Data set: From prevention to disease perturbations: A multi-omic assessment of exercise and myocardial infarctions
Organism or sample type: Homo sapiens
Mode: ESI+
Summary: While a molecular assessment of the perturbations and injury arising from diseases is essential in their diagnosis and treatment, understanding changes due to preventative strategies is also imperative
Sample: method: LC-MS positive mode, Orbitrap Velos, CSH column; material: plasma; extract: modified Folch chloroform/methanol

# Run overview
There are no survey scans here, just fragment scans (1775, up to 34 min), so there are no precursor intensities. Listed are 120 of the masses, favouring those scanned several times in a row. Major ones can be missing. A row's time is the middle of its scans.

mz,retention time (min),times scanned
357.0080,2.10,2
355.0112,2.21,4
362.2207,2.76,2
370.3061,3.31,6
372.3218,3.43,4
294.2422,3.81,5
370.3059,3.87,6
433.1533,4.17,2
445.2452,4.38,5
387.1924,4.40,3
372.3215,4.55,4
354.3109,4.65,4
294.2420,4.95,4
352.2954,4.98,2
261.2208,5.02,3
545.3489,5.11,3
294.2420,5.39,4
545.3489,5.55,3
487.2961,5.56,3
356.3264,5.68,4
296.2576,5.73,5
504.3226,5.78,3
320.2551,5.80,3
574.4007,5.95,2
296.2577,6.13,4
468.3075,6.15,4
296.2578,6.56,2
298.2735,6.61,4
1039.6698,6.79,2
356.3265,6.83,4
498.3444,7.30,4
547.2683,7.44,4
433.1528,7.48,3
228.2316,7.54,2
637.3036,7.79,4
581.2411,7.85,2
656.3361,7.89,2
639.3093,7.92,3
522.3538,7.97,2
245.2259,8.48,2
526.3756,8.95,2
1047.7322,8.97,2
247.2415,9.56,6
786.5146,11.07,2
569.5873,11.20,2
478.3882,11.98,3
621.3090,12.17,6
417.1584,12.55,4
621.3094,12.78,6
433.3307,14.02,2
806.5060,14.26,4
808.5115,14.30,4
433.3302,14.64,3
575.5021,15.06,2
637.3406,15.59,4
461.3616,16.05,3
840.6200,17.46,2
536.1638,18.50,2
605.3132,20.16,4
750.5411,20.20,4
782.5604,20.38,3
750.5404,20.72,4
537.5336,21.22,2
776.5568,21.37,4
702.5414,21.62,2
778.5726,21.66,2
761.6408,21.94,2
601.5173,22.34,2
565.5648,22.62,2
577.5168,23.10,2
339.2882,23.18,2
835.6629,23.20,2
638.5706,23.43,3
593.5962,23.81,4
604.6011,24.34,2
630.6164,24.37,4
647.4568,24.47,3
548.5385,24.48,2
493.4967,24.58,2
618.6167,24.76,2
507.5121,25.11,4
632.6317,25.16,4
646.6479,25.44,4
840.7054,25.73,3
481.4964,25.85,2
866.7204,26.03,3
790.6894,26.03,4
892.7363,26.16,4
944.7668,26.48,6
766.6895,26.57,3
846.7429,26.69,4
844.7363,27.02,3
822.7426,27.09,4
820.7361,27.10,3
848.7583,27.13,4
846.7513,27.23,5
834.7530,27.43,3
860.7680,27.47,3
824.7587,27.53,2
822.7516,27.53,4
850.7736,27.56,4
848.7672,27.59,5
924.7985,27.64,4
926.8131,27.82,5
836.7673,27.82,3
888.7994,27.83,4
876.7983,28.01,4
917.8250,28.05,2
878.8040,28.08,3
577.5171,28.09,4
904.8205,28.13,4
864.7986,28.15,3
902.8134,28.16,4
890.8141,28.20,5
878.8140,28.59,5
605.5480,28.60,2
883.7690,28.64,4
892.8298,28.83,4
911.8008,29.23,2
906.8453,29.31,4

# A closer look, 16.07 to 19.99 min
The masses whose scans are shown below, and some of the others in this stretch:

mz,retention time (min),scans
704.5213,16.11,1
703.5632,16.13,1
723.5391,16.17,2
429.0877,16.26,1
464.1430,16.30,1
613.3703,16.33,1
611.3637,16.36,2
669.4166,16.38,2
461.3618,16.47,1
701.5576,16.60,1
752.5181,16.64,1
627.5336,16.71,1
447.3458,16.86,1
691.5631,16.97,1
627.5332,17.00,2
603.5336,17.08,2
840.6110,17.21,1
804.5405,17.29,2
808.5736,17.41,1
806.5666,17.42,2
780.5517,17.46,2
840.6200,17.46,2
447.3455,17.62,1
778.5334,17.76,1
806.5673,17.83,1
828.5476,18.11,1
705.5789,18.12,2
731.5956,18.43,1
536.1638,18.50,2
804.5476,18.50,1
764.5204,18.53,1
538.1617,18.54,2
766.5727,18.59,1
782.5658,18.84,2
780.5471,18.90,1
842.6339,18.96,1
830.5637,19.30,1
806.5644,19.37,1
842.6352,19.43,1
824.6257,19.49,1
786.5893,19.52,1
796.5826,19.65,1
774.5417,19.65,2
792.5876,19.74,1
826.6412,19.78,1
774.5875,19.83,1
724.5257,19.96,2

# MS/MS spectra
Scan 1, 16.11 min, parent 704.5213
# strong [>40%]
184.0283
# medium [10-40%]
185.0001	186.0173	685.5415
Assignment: Tentative composition C38H75NO8P+. Estimated probability 0.79. Class: Glycerophospholipids. A better scan would help confirm this.
Fragment ions:
  185.0001 = C7H6O4P+
  184.0283 = C8H9O3P+•

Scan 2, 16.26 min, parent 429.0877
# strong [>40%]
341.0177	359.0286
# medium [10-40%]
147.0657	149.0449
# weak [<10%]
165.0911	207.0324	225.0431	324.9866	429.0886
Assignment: Reads as siloxane background ion. Estimated probability 0.95.

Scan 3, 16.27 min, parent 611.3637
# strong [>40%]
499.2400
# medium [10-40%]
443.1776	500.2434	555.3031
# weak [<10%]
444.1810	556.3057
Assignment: Tentative composition C40H52O3P+. Estimated probability 0.66.
Fragment ions:
  555.3031 = C36H44O3P+
  499.2400 = C32H36O3P+
  443.1776 = C28H28O3P+
Ranked candidates for C40H51O3P [M+H]+:
  CC(C)(C)c1ccc(OP(Oc2ccc(-c3ccccc3)cc2)Oc2ccc(C(C)(C)C)cc2C(C)(C)C)c(C(C)(C)C)c1 (in silico) 0.10
  other 0.90

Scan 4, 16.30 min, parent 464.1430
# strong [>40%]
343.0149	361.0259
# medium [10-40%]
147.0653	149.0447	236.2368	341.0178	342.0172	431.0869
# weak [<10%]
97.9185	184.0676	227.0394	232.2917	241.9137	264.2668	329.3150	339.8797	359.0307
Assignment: Small ions: 149.0447 C5H9O5+, 147.0653 C6H11O4+. Formula: undetermined. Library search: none.

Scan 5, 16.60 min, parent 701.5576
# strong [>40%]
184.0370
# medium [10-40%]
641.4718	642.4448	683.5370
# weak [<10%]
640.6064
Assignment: Tentative composition C39H78N2O6P+. Estimated probability 0.55.
Fragment ions:
  184.0370 = C4H11NO5P+

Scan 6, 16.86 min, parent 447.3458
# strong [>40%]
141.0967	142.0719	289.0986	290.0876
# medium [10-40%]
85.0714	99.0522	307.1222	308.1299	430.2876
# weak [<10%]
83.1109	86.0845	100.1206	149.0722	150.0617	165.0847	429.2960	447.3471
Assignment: Tentative composition C28H47O4+. A better scan would help confirm this. Much of the strong signal is not assigned to this ion.

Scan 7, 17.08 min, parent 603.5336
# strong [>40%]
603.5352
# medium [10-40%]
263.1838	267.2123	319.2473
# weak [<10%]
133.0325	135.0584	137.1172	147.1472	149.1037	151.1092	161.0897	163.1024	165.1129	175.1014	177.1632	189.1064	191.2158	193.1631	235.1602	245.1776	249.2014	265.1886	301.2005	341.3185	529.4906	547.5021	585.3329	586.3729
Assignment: The ion is C39H71O4+. A better scan would help confirm this.

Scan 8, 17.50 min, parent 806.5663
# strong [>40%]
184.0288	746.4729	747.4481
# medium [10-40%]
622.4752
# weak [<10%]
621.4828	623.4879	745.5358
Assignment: Tentative composition C46H81NO8P+. A better scan would help confirm this. Much of the strong signal is not assigned to this ion.

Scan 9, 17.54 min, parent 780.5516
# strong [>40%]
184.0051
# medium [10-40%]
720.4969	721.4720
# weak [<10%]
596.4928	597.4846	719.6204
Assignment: Tentative composition C44H79NO8P+. A better scan would help confirm this. Much of the strong signal is not assigned to this ion.

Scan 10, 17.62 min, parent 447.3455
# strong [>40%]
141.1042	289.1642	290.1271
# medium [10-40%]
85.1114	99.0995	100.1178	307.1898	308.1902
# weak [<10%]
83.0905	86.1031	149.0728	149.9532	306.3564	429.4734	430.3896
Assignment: Tentative composition C28H47O4+. A better scan would help confirm this. Much of the strong signal is not assigned to this ion.

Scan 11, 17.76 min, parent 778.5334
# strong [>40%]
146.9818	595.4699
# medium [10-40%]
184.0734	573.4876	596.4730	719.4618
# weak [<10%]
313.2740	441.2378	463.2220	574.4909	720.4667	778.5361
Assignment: Tentative composition C42H78NNaO8P+. Estimated probability 0.51.
Fragment ions:
  778.5361 = C42H78NNaO8P+ precursor
  719.4618 = C39H69NaO8P+
  573.4876 = C37H65O4+
  463.2220 = C23H37NaO6P+
  313.2740 = C19H37O3+
  146.9818 = C2H5NaO4P+

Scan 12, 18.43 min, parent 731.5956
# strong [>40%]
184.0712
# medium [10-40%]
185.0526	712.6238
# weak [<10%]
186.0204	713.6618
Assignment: Tentative composition C41H82N2O6P+. The selected precursor is its M+2 isotope peak.

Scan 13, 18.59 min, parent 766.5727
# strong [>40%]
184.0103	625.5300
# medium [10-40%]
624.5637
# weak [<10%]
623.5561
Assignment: Tentative composition C44H81NO7P+. A better scan would help confirm this. Estimated probability 0.77.
Fragment ions:
  625.5300 = C38H74O4P+

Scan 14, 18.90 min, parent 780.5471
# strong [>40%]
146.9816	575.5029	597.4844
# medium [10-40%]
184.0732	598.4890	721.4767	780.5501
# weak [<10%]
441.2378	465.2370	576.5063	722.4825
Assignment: A weak lead: PC 34:2, C42H80NO8P, [M+Na]+. Estimated probability 0.60.
Fragment ions:
  780.5501 = C42H80NNaO8P+ precursor
  721.4767 = C39H71NaO8P+
  575.5029 = C37H67O4+
  465.2370 = C23H39NaO6P+
  146.9816 = C2H5NaO4P+

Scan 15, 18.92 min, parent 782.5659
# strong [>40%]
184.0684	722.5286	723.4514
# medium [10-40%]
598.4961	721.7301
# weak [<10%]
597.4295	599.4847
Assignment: The ion is C42H82NNaO8P+. A better scan would help confirm this. Much of the strong signal is not assigned to this ion.

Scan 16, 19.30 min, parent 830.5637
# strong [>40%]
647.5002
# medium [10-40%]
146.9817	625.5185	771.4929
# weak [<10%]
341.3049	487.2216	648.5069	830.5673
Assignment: Ion C46H82NNaO8P+, likely [M+Na]+ of C46H82NO8P; structure open. Estimated probability 0.77. Class: Glycerophospholipids.
Fragment ions:
  830.5673 = C46H82NNaO8P+ precursor
  771.4929 = C43H73NaO8P+
  648.5069 = C37H72NNaO4P+
  341.3049 = C21H41O3+
  146.9817 = C2H5NaO4P+

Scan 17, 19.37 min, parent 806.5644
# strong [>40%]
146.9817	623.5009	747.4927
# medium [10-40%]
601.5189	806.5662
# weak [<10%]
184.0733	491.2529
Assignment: Likely the lipid PC 36:3 (C44H82NO8P, [M+Na]+). Estimated probability 0.84.
Fragment ions:
  806.5662 = C44H82NNaO8P+ precursor
  747.4927 = C41H73NaO8P+
  601.5189 = C39H69O4+
  146.9817 = C2H5NaO4P+

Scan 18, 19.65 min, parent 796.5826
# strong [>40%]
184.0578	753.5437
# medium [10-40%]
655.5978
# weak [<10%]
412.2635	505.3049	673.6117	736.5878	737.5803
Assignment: Tentative composition C45H83NO8P+. A better scan would help confirm this.

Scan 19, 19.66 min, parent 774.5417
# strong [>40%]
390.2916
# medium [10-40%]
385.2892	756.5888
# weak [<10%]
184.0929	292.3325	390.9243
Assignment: Tentative composition C45H77NO7P+. A better scan would help confirm this. Estimated probability 0.80.
Fragment ions:
  385.2892 = C29H37+

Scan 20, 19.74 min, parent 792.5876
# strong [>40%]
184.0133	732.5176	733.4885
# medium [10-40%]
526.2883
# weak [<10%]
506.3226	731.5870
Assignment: Tentative composition C46H83NO7P+. Much of the strong signal is not assigned to this ion.

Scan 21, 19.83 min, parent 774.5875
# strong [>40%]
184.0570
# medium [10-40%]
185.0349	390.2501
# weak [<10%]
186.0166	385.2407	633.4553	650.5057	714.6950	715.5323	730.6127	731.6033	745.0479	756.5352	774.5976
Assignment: Tentative composition C46H80NO8+. A better scan would help confirm this. Estimated probability 0.71.

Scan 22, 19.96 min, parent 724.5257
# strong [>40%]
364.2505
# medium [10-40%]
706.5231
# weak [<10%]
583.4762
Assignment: The ion is C41H75NO7P+. A better scan would help confirm this.

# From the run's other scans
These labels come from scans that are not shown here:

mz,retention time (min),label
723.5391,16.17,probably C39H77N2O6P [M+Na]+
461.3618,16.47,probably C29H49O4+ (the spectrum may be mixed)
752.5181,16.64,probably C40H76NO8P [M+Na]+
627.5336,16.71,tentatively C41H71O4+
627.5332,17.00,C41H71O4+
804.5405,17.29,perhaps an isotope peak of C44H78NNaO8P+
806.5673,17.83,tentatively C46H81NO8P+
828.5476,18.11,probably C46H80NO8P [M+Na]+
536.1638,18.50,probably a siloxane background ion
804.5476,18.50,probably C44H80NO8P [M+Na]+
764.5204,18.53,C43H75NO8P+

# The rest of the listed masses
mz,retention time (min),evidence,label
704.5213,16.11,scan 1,tentatively C38H75NO8P+
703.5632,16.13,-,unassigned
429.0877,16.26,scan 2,probably a siloxane background ion
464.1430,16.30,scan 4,unassigned
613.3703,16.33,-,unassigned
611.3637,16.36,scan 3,tentatively C40H52O3P+
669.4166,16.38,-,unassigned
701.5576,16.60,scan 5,tentatively C39H78N2O6P+
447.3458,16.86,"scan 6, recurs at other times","tentatively C28H47O4+ (the spectrum may be mixed) (perhaps background, or a peak's tail)"
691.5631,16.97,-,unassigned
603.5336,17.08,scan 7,probably C39H71O4+
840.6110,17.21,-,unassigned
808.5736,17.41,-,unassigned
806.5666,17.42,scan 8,tentatively C46H81NO8P+ (the spectrum may be mixed)
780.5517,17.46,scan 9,tentatively C44H79NO8P+ (the spectrum may be mixed)
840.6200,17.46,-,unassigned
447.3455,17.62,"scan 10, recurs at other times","tentatively C28H47O4+ (the spectrum may be mixed) (perhaps background, or a peak's tail)"
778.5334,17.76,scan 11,tentatively C42H78NNaO8P+
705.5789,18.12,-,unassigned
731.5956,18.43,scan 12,perhaps an isotope peak of C41H82N2O6P+
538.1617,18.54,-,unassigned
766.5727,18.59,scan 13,tentatively C44H81NO7P+
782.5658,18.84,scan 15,probably C42H82NNaO8P+ (the spectrum may be mixed)
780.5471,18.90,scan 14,"tentatively PC 34:2, C42H80NO8P [M+Na]+"
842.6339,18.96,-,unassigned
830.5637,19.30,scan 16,probably C46H82NO8P [M+Na]+
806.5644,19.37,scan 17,"likely PC 36:3, C44H82NO8P [M+Na]+"
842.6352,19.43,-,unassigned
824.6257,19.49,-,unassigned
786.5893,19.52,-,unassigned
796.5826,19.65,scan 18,tentatively C45H83NO8P+
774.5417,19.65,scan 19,tentatively C45H77NO7P+
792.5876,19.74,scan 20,tentatively C46H83NO7P+ (the spectrum may be mixed)
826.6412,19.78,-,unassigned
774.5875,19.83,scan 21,tentatively C46H80NO8+
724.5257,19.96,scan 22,probably C41H75NO7P+